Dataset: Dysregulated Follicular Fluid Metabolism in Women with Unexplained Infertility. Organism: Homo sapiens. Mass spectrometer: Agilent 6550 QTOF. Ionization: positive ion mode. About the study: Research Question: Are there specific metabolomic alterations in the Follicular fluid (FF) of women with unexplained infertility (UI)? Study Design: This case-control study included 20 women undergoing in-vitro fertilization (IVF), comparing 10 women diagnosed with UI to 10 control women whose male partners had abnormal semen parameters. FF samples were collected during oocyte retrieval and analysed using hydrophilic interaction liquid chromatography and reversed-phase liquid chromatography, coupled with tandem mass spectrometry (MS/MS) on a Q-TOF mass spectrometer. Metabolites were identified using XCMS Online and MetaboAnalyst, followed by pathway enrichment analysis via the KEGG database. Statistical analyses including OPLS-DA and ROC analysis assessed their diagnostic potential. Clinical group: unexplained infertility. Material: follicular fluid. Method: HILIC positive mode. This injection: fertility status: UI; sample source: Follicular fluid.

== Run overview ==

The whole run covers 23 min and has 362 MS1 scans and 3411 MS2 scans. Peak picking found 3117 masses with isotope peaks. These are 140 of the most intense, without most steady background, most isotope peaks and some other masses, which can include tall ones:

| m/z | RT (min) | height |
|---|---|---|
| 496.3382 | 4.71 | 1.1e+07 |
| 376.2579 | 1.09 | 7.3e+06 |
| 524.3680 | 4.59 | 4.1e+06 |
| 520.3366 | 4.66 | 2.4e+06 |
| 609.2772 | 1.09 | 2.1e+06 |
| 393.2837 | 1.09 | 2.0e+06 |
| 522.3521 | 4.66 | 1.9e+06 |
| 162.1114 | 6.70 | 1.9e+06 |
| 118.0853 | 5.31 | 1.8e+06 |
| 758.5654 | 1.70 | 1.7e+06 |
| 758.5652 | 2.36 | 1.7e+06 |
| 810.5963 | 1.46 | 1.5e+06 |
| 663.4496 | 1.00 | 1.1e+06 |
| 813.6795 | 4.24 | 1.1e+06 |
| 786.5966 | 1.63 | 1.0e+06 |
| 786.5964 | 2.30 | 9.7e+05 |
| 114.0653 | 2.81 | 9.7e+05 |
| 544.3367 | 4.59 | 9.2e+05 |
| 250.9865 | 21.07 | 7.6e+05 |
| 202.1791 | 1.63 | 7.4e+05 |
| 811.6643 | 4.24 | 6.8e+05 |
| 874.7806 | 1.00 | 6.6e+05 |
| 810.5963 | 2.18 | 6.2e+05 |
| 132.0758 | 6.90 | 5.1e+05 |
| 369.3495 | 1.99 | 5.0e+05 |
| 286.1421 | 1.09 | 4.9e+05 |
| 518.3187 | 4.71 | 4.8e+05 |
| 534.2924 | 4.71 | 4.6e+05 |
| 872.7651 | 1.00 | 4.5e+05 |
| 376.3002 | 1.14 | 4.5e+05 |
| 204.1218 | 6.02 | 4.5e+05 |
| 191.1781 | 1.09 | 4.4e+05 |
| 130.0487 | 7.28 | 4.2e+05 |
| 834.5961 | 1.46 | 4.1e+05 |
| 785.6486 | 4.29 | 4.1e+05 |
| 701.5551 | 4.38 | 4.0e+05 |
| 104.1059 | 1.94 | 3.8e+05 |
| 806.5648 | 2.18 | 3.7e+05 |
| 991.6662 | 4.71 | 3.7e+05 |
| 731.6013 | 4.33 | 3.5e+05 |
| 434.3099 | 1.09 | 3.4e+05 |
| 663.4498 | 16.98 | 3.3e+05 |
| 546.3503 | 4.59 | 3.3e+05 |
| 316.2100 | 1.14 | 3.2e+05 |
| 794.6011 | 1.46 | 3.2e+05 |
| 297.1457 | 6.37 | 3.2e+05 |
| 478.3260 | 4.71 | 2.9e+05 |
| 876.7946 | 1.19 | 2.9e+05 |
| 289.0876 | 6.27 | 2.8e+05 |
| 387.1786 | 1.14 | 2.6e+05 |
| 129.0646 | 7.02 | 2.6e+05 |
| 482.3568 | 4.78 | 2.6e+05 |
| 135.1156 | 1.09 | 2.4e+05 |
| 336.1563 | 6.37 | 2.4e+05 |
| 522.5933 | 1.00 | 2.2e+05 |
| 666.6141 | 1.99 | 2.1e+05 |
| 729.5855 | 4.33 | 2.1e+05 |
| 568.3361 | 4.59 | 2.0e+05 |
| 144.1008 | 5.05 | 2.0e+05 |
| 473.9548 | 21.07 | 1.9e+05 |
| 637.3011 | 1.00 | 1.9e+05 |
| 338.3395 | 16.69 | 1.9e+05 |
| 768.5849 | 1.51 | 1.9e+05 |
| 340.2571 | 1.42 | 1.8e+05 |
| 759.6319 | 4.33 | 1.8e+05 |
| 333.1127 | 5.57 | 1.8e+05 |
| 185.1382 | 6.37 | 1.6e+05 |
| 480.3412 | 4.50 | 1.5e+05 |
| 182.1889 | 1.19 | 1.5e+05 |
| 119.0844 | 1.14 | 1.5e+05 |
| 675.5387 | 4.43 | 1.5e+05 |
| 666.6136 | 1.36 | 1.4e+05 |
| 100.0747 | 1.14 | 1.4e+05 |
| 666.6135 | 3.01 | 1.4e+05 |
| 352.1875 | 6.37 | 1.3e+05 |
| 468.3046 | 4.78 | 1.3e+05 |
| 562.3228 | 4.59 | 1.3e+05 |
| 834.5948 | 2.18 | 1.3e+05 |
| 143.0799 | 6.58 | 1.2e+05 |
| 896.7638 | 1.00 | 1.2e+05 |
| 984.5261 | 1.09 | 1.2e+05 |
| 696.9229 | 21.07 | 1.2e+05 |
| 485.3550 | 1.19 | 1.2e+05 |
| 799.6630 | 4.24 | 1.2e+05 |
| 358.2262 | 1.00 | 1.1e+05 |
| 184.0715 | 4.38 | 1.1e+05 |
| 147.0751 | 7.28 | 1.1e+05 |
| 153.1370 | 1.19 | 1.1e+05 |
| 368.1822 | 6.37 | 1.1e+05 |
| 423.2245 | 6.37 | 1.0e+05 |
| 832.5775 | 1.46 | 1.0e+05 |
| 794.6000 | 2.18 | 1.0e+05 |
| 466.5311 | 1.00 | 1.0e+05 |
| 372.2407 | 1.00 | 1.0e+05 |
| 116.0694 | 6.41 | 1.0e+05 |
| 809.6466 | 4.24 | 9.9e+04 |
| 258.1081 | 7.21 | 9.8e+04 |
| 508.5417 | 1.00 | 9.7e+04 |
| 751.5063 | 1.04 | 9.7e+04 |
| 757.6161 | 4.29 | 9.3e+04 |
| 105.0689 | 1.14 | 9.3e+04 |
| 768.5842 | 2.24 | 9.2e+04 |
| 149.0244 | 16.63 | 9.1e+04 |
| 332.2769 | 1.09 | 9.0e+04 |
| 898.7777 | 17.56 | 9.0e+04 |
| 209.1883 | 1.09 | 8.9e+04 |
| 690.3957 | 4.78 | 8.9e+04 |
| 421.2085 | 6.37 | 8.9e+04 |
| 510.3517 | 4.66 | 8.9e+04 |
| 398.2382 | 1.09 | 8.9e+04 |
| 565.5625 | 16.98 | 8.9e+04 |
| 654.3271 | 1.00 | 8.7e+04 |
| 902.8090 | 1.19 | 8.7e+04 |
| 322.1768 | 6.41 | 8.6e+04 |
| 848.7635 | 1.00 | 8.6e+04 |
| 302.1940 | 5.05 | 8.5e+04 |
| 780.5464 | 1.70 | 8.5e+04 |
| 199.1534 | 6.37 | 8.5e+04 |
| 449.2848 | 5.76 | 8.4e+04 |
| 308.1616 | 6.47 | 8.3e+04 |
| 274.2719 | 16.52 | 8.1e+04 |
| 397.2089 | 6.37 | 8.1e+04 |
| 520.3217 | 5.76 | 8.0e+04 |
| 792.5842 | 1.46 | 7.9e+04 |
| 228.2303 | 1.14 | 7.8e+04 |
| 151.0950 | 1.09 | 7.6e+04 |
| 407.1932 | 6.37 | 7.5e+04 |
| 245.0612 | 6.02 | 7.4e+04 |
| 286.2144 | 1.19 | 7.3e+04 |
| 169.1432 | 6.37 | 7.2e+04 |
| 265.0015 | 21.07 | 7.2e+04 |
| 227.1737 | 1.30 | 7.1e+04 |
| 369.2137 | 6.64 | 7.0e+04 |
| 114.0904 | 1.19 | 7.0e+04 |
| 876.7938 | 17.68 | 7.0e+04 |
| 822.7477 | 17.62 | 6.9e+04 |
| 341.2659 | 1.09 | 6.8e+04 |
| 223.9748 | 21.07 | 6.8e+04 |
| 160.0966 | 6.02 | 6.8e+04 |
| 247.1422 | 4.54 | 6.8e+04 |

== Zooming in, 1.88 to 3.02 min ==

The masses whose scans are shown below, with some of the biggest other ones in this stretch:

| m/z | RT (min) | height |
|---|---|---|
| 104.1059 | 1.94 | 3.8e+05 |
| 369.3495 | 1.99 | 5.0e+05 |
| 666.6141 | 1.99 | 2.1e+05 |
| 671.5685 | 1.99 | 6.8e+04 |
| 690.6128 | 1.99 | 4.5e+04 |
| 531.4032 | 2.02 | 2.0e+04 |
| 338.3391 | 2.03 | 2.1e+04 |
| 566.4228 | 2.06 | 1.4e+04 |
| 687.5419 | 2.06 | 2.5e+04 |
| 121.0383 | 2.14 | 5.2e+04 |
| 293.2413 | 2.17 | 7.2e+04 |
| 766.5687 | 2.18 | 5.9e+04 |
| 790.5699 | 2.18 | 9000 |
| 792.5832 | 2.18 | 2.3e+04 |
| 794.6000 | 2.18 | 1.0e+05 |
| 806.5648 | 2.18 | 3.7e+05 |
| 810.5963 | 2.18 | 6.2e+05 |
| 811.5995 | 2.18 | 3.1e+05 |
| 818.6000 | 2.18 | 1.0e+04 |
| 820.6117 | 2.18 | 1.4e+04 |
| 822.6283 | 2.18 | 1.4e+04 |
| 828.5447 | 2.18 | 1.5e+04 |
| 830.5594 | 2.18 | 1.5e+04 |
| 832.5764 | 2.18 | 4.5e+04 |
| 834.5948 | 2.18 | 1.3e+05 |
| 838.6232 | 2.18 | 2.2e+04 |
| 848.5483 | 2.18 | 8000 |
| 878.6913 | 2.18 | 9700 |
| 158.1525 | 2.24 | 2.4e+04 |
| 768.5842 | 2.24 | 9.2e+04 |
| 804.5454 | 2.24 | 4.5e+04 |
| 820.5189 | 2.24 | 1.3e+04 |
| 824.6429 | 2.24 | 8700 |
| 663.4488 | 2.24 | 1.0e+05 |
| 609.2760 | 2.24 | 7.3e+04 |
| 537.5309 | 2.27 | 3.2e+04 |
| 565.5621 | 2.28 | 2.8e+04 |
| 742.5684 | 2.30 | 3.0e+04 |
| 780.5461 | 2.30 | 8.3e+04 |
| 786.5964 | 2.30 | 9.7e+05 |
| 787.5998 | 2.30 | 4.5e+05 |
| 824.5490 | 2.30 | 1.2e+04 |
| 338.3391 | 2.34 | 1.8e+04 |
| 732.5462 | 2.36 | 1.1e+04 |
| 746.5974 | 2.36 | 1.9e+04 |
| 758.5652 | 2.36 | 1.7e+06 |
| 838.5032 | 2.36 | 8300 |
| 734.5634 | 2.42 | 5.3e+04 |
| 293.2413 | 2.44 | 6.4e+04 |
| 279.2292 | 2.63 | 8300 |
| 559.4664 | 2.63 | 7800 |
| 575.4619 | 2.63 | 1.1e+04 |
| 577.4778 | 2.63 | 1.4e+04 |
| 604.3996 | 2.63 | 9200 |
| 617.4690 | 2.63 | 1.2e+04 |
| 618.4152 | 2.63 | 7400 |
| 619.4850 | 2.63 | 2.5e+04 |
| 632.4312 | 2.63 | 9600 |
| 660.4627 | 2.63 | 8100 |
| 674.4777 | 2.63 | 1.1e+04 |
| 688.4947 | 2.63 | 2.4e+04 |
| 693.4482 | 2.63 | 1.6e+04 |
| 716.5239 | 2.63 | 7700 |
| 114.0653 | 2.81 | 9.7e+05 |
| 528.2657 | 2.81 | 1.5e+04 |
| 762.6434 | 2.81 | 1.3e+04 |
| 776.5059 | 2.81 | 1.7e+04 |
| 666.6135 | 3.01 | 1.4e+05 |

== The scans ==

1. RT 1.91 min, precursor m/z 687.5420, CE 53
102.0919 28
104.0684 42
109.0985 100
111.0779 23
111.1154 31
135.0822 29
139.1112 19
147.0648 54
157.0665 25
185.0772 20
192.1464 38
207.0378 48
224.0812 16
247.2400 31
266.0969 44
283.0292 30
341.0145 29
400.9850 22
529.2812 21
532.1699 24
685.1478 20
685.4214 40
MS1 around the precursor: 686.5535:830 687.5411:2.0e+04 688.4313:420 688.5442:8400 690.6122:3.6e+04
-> By mass alone: 147.0648 C7H7N4+, 111.1154 C8H15+.

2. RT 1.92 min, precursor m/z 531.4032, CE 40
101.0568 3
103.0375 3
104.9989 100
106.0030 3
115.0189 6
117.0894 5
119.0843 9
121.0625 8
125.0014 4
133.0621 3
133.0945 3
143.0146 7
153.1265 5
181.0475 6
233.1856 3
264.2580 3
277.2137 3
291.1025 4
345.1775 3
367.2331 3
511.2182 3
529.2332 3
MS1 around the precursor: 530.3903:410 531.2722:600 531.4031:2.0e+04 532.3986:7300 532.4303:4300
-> Candidate ion formulas, none certain: C30H59O5S+ 0.13. By mass alone: 119.0843 C9H11+.

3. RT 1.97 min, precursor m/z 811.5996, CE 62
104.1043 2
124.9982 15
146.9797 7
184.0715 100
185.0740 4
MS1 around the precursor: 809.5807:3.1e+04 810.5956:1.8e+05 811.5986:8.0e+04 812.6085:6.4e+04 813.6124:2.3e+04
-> Probably PC 38:4, C46H84NO8P, as [M+H]+. The selected precursor is its M+1 isotope peak.

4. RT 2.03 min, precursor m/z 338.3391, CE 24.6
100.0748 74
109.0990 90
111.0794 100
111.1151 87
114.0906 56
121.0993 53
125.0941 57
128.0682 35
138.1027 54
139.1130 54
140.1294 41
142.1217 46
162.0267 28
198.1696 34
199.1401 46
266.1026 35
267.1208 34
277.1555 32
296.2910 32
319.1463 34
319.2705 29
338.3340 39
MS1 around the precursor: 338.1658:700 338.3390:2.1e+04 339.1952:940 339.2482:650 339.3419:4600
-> Best ion formula, uncertain: C22H44NO+. Some main peaks are unassigned, so the spectrum may be mixed.

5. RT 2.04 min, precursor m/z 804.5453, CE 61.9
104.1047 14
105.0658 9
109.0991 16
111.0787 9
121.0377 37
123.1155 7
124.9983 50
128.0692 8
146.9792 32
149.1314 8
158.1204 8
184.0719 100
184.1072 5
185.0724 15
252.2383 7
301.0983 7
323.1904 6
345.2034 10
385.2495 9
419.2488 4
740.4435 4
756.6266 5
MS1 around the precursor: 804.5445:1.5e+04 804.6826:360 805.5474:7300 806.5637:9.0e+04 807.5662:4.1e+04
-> Probably PC 38:7, C46H78NO8P, as [M+H]+. A better scan would help confirm this.
Annotated peaks:
- 109.0991 C8H13+
- 111.0787 C7H11O+
- 123.1155 C9H15+
- 124.9983 C2H6O4P+
- 128.0692 C6H10NO2+
- 149.1314 C11H17+
- 184.0719 C5H15NO4P+
- 184.1072 C6H19NO3P+
- 301.0983 C24H13+

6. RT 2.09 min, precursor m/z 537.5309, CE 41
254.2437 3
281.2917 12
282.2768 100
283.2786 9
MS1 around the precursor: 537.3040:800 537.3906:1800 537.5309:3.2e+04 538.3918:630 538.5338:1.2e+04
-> Composition C34H69N2O2+; not identified further. A better scan would help confirm this.
Annotated peaks:
- 281.2917 C18H37N2+
- 282.2768 C18H36NO+

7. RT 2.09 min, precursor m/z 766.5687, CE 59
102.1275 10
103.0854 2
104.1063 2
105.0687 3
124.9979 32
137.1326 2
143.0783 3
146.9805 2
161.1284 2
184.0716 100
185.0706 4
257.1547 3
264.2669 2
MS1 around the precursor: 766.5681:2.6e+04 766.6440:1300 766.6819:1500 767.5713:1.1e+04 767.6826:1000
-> Composition C44H81NO7P+; not identified further.
Annotated peaks:
- 102.1275 C6H16N+
- 124.9979 C2H6O4P+
- 184.0716 C5H15NO4P+

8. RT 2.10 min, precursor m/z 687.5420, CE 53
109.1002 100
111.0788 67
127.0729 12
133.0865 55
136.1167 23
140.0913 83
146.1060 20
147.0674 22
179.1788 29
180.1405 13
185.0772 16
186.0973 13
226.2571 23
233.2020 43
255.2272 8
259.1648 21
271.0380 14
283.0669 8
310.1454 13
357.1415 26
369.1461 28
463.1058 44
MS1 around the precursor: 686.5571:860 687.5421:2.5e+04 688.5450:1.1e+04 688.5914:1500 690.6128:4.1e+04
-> Composition C45H76KO2+; not identified further. Another ion of the same compound would help confirm this. Some main peaks are unassigned, so the spectrum may be mixed.

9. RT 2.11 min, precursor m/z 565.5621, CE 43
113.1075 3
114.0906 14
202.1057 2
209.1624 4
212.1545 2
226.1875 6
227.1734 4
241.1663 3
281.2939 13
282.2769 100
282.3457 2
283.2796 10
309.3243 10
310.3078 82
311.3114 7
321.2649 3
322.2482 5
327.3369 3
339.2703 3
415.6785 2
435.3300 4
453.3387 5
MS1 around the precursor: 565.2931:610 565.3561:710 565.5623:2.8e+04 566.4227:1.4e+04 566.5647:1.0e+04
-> Tentatively N-[2-(hexadecanoylamino)ethyl]octadecanamide, CCCCCCCCCCCCCCCCCC(=O)NCCNC(=O)CCCCCCCCCCCCCCC or a related isomer (C36H72N2O2, [M+H]+).
Annotated peaks:
- 114.0906 C6H12NO+
- 227.1734 C12H23N2O2+
- 282.2769 C18H36NO+
- 310.3078 C20H40NO+
Candidates for C36H72N2O2 [M+H]+, with the chance of each:
- N-[2-(hexadecanoylamino)ethyl]octadecanamide, CCCCCCCCCCCCCCCCCC(=O)NCCNC(=O)CCCCCCCCCCCCCCC: 44%
- none of these: 56%

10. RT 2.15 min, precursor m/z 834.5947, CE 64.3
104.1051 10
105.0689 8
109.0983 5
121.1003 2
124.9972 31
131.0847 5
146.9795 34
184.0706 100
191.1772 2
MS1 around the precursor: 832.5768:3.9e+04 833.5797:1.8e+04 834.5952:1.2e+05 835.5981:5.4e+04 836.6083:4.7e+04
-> Probably PC 40:6, C48H84NO8P, as [M+H]+.
Annotated peaks:
- 104.1051 C5H14NO+
- 105.0689 C8H9+
- 131.0847 C10H11+
- 184.0706 C5H15NO4P+

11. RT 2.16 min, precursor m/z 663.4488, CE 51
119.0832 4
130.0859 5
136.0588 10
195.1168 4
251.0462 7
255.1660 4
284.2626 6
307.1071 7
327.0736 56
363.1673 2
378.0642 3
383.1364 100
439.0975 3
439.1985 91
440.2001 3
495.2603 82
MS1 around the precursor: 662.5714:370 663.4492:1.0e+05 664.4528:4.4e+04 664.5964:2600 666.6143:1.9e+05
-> [M+H]+ of C42H63O4P; probably Tris(2,4-di-tert-butylphenyl)phosphate, CC(C)(C)c1ccc(OP(=O)(Oc2ccc(C(C)(C)C)cc2C(C)(C)C)Oc2ccc(C(C)(C)C)cc2C(C)(C)C)c(C(C)(C)C)c1 or a near isomer. Likely class: Organic phosphoric acids and derivatives.
Annotated peaks:
- 327.0736 C18H16O4P+
- 383.1364 C22H24O4P+
- 439.1985 C26H32O4P+
- 495.2603 C30H40O4P+ loss of C12H24
Candidates for C42H63O4P [M+H]+, with the chance of each:
- Tris(2,4-di-tert-butylphenyl)phosphate, CC(C)(C)c1ccc(OP(=O)(Oc2ccc(C(C)(C)C)cc2C(C)(C)C)Oc2ccc(C(C)(C)C)cc2C(C)(C)C)c(C(C)(C)C)c1: 42%
- tris(3,5-ditert-butylphenyl) phosphate, CC(C)(C)c1cc(OP(=O)(Oc2cc(C(C)(C)C)cc(C(C)(C)C)c2)Oc2cc(C(C)(C)C)cc(C(C)(C)C)c2)cc(C(C)(C)C)c1: 3%
- none of these: 55%

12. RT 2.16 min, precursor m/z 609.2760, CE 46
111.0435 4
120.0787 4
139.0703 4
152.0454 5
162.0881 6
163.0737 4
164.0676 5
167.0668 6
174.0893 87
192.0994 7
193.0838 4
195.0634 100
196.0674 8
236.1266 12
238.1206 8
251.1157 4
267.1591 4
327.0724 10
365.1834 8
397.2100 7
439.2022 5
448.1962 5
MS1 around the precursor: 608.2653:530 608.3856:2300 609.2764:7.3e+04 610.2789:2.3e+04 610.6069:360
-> Level 3: C33H40N2O9 | [M+H]+ | Reserpine or isomer | COC(=O)C1C2CC3c4[nH]c5cc(OC)ccc5c4CCN3CC2CC(OC(=O)c2cc(OC)c(OC)c(OC)c2)C1OC.
Annotated peaks:
- 111.0435 C6H7O2+
- 139.0703 C3H11N2O4+
- 174.0893 C11H12NO+
- 192.0994 C11H14NO2+
- 195.0634 C10H11O4+
- 238.1206 C16H16NO+

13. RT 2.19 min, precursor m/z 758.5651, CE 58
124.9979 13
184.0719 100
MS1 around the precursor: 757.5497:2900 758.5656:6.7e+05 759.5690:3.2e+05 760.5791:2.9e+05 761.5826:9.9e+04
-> Fragments are those of a phosphatidylcholine. Mass fits PC 34:2, C42H80NO8P, as [M+H]+.
Annotated peaks:
- 124.9979 C2H6O4P+
- 184.0719 C5H15NO4P+

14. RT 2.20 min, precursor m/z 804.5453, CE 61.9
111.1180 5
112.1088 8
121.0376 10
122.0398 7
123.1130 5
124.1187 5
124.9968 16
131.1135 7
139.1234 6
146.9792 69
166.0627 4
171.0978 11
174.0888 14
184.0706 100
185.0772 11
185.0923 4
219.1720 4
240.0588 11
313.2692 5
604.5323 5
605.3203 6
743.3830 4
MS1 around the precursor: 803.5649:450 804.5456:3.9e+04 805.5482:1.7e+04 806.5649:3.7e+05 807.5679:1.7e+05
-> Composition C46H79NO8P+; not identified further. A better scan would help confirm this.

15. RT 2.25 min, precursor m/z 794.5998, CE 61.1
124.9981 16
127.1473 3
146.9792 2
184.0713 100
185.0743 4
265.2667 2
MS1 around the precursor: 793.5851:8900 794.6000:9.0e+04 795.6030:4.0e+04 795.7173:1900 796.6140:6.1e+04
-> Ion C46H85NO7P+, likely [M+H]+ of C46H84NO7P; structure open.
Annotated peaks:
- 124.9981 C2H6O4P+
- 184.0713 C5H15NO4P+

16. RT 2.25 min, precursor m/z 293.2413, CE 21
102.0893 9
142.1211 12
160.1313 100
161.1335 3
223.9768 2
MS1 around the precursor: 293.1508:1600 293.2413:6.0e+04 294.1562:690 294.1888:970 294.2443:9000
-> Tentatively Edetol, CC(O)CN(CCN(CC(C)O)CC(C)O)CC(C)O (C14H32N2O4, [M+H]+).
Annotated peaks:
- 102.0893 C5H12NO+ loss of C9H21NO3
- 142.1211 C8H16NO+
- 160.1313 C8H18NO2+ loss of C6H15NO2
Candidates for C14H32N2O4 [M+H]+, with the chance of each:
- Edetol, CC(O)CN(CCN(CC(C)O)CC(C)O)CC(C)O: 53%
- none of these: 47%

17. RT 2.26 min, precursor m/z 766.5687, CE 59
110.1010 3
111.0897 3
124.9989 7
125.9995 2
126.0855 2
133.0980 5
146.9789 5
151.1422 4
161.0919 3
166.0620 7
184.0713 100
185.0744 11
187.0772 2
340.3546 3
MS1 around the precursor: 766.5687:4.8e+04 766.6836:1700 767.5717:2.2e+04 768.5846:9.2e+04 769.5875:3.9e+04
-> Composition C44H81NO7P+; not identified further. A better scan would help confirm this.
Annotated peaks:
- 124.9989 C2H6O4P+
- 184.0713 C5H15NO4P+

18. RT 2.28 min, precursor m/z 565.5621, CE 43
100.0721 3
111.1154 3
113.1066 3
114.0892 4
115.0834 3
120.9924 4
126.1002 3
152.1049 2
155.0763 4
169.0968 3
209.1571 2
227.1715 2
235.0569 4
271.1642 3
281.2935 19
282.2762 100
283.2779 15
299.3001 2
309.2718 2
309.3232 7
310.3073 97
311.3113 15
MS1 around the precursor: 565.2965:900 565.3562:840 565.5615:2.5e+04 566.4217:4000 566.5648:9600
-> Tentatively N-[2-(hexadecanoylamino)ethyl]octadecanamide, CCCCCCCCCCCCCCCCCC(=O)NCCNC(=O)CCCCCCCCCCCCCCC or a related isomer (C36H72N2O2, [M+H]+).
Annotated peaks:
- 114.0892 C6H12NO+
- 282.2762 C18H36NO+
- 309.3232 C20H41N2+
- 310.3073 C20H40NO+

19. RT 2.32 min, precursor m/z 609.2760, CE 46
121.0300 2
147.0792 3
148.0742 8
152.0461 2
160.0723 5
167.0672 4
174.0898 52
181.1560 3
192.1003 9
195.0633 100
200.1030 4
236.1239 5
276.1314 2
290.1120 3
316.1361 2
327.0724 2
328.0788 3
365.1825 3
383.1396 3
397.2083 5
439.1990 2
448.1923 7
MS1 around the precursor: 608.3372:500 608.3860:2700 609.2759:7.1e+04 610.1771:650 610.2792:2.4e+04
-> Level 3: C33H40N2O9 | [M+H]+ | Reserpine or isomer | COC(=O)C1C2CC3c4[nH]c5cc(OC)ccc5c4CCN3CC2CC(OC(=O)c2cc(OC)c(OC)c(OC)c2)C1OC.
Annotated peaks:
- 148.0742 C9H10NO+
- 174.0898 C11H12NO+
- 192.1003 C11H14NO2+
- 195.0633 C10H11O4+
- 365.1825 C22H25N2O3+
- 397.2083 C23H29N2O4+
- 448.1923 C23H30NO8+ loss of C10H11NO

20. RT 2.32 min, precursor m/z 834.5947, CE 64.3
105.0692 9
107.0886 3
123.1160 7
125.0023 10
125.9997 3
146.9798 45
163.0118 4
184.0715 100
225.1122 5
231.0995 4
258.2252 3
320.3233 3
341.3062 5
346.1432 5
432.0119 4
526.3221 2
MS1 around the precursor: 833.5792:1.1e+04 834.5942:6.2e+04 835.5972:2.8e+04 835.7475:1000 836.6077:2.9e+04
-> Probably PC 40:6, C48H84NO8P, as [M+H]+.
Annotated peaks:
- 105.0692 C8H9+
- 123.1160 C9H15+
- 184.0715 C5H15NO4P+

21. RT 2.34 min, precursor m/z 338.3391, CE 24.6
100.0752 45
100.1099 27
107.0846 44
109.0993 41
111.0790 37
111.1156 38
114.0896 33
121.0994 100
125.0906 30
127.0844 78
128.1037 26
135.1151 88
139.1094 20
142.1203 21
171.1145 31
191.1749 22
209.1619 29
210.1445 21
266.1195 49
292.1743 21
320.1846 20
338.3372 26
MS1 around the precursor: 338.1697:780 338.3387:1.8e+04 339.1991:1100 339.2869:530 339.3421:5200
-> Composition C22H44NO+; not identified further.

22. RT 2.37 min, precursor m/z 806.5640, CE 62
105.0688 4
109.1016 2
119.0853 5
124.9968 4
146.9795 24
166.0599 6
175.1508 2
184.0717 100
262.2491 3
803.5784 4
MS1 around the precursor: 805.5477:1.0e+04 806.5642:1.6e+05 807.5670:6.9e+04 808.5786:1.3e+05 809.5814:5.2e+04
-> Ion C46H81NO8P+, likely [M+H]+ of C46H80NO8P; structure open. Likely class: Glycerophospholipids.
Annotated peaks:
- 105.0688 C8H9+
- 166.0599 C5H13NO3P+
- 184.0717 C5H15NO4P+

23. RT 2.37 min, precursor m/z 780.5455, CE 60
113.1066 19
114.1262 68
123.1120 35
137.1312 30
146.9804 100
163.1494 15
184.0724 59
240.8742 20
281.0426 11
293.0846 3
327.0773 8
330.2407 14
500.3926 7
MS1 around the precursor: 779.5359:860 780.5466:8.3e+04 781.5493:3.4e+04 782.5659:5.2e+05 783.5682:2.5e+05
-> Comes out with scan 13, and together they fit one molecule, C42H80NO8P, as [M+H]+ there and [M+Na]+ here. Without that clue: Best ion formula, uncertain: C44H79NO8P+. A better scan would help confirm this.

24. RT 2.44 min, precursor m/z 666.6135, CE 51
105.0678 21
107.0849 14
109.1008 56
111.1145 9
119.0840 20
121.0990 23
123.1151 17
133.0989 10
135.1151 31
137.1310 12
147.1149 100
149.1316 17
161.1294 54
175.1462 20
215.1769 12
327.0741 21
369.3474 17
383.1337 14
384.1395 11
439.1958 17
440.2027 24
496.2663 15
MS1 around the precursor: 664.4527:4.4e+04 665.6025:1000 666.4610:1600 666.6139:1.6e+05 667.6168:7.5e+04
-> This mass peaks at the same time as that of scan 8, and the two masses fit one molecule, C45H76O2, as [M+K]+ there and [M+NH4]+ here. Probably CE 18:2, C45H76O2, as [M+NH4]+.
Annotated peaks:
- 105.0678 C8H9+
- 107.0849 C8H11+
- 109.1008 C8H13+
- 119.0840 C9H11+
- 121.0990 C9H13+
- 123.1151 C9H15+
- 133.0989 C10H13+
- 135.1151 C10H15+
- 137.1310 C10H17+
- 147.1149 C11H15+
- 149.1316 C11H17+
- 175.1462 C13H19+
- 215.1769 C16H23+
- 369.3474 C27H45+

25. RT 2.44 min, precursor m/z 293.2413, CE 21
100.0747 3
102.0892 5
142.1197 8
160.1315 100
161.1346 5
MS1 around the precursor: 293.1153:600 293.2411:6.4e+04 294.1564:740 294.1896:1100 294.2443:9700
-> Tentatively Edetol, CC(O)CN(CCN(CC(C)O)CC(C)O)CC(C)O (C14H32N2O4, [M+H]+). The call may need more than this one scan.
Annotated peaks:
- 160.1315 C8H18NO2+ loss of C6H15NO2
Candidates for C14H32N2O4 [M+H]+, with the chance of each:
- Edetol, CC(O)CN(CCN(CC(C)O)CC(C)O)CC(C)O: 56%
- none of these: 44%

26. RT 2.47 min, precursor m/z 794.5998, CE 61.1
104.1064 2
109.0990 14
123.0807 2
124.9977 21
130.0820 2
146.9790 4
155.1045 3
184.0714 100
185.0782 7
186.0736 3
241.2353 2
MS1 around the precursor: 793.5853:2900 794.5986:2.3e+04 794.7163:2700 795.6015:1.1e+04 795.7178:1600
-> Ion C46H85NO7P+, likely [M+H]+ of C46H84NO7P; structure open.
Annotated peaks:
- 124.9977 C2H6O4P+
- 184.0714 C5H15NO4P+
- 185.0782 C9H13O4+

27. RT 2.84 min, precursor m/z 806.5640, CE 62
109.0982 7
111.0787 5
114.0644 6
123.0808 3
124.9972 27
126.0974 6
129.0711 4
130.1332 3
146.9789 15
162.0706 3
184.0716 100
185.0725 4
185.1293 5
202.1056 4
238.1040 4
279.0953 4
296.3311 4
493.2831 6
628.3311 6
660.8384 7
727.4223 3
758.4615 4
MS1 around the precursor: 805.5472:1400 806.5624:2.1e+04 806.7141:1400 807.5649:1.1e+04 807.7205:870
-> Ion C46H81NO8P+, likely [M+H]+ of C46H80NO8P; structure open. A better scan would help confirm this.
Annotated peaks:
- 111.0787 C7H11O+
- 184.0716 C5H15NO4P+
- 238.1040 C12H16NO4+
- 279.0953 C11H20O6P+

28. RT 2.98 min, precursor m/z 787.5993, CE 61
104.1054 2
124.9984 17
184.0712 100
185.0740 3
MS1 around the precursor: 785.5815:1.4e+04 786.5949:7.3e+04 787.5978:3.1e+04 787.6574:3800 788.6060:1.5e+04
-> Composition C44H85NO8P+; not identified further. The selected precursor is its M+1 isotope peak.

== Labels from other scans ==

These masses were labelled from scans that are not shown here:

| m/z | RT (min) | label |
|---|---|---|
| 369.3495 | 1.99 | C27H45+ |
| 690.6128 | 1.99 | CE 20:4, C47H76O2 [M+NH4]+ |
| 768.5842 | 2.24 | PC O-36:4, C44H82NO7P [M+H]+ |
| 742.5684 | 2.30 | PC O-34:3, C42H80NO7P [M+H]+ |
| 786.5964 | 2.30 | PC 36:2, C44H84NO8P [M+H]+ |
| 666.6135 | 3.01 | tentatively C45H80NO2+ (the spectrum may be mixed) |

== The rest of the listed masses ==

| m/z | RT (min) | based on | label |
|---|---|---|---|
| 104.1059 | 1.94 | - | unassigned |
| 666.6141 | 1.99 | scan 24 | likely CE 18:2, C45H76O2 [M+NH4]+ |
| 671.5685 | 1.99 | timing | probably [M+Na]+ of the molecule that gives 666.6141 (likely CE 18:2) |
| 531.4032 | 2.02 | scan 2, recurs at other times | unassigned (perhaps background, or a peak's tail) |
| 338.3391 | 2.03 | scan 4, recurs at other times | tentatively C22H44NO+ (the spectrum may be mixed) (perhaps background, or a peak's tail) |
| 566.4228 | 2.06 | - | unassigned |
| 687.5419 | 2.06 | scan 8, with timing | probably [M+K]+ of the molecule that gives 666.6141 (likely CE 18:2) |
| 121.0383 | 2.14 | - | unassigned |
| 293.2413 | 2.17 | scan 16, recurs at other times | tentatively Edetol, C14H32N2O4 [M+H]+, usually a lab contaminant (perhaps background, or a peak's tail) |
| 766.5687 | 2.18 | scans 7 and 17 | C44H81NO7P+ |
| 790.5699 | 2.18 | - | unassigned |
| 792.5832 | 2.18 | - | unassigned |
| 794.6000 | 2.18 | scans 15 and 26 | probably C46H84NO7P [M+H]+ |
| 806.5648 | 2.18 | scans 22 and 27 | probably C46H80NO8P [M+H]+ |
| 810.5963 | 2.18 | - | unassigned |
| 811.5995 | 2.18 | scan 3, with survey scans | probably an isotope peak of 810.5963 |
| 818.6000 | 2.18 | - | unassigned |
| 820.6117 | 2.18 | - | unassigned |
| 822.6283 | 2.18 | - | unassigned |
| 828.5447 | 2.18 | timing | probably [M+Na]+ of the molecule that gives 806.5648 (C46H80NO8P) |
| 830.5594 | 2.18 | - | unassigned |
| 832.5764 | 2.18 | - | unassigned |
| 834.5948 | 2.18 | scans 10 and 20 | likely PC 40:6, C48H84NO8P [M+H]+ |
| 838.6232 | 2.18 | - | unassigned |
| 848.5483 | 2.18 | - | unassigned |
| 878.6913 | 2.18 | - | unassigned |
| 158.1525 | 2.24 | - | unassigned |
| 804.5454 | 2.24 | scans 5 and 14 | likely PC 38:7, C46H78NO8P [M+H]+ |
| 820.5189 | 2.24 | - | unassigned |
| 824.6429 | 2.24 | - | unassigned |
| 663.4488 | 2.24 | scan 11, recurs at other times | likely Tris(2,4-di-tert-butylphenyl)phosphate or an isomer, C42H63O4P [M+H]+, usually a lab contaminant (perhaps background, or a peak's tail) |
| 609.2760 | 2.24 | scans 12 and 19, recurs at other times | tentatively Reserpine or an isomer, C33H40N2O9 [M+H]+, often an added standard (perhaps background, or a peak's tail) |
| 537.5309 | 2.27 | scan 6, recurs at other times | probably C34H69N2O2+ (perhaps background, or a peak's tail) |
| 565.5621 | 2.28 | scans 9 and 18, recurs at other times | tentatively N-[2-(hexadecanoylamino)ethyl]octadecanamide or an isomer, C36H72N2O2 [M+H]+, usually a lab contaminant (perhaps background, or a peak's tail) |
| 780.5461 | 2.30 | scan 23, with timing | tentatively C44H79NO8P+, though it may just be [M+Na]+ of the molecule that gives 758.5652 (PC 34:2) |
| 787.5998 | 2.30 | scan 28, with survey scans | probably an isotope peak of 786.5964 |
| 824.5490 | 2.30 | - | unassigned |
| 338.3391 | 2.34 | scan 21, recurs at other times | probably C22H44NO+ (perhaps background, or a peak's tail) |
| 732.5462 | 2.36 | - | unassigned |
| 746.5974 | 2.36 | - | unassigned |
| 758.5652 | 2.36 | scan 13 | PC 34:2, C42H80NO8P [M+H]+ |
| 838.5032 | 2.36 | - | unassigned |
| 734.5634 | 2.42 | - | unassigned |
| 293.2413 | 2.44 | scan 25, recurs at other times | tentatively Edetol, C14H32N2O4 [M+H]+, usually a lab contaminant (perhaps background, or a peak's tail) |
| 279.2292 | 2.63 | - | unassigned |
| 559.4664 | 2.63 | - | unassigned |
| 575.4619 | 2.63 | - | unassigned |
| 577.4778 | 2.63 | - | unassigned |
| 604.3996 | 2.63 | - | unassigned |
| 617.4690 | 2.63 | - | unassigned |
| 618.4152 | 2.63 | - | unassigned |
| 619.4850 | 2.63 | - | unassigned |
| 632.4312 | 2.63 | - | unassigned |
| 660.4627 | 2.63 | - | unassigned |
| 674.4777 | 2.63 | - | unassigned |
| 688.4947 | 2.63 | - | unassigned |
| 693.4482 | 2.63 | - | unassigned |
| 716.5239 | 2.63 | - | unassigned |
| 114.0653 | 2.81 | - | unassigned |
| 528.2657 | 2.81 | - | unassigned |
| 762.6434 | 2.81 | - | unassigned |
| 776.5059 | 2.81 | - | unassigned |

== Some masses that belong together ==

- At 1.99 min, 3 masses probably come from one molecule, likely CE 18:2 (C45H76O2): 666.6141 [M+NH4]+, 671.5685 [M+Na]+ and 687.5419 [M+K]+.
- At 2.18 min, 2 masses probably come from one molecule, C46H80NO8P: 806.5648 [M+H]+ and 828.5447 [M+Na]+.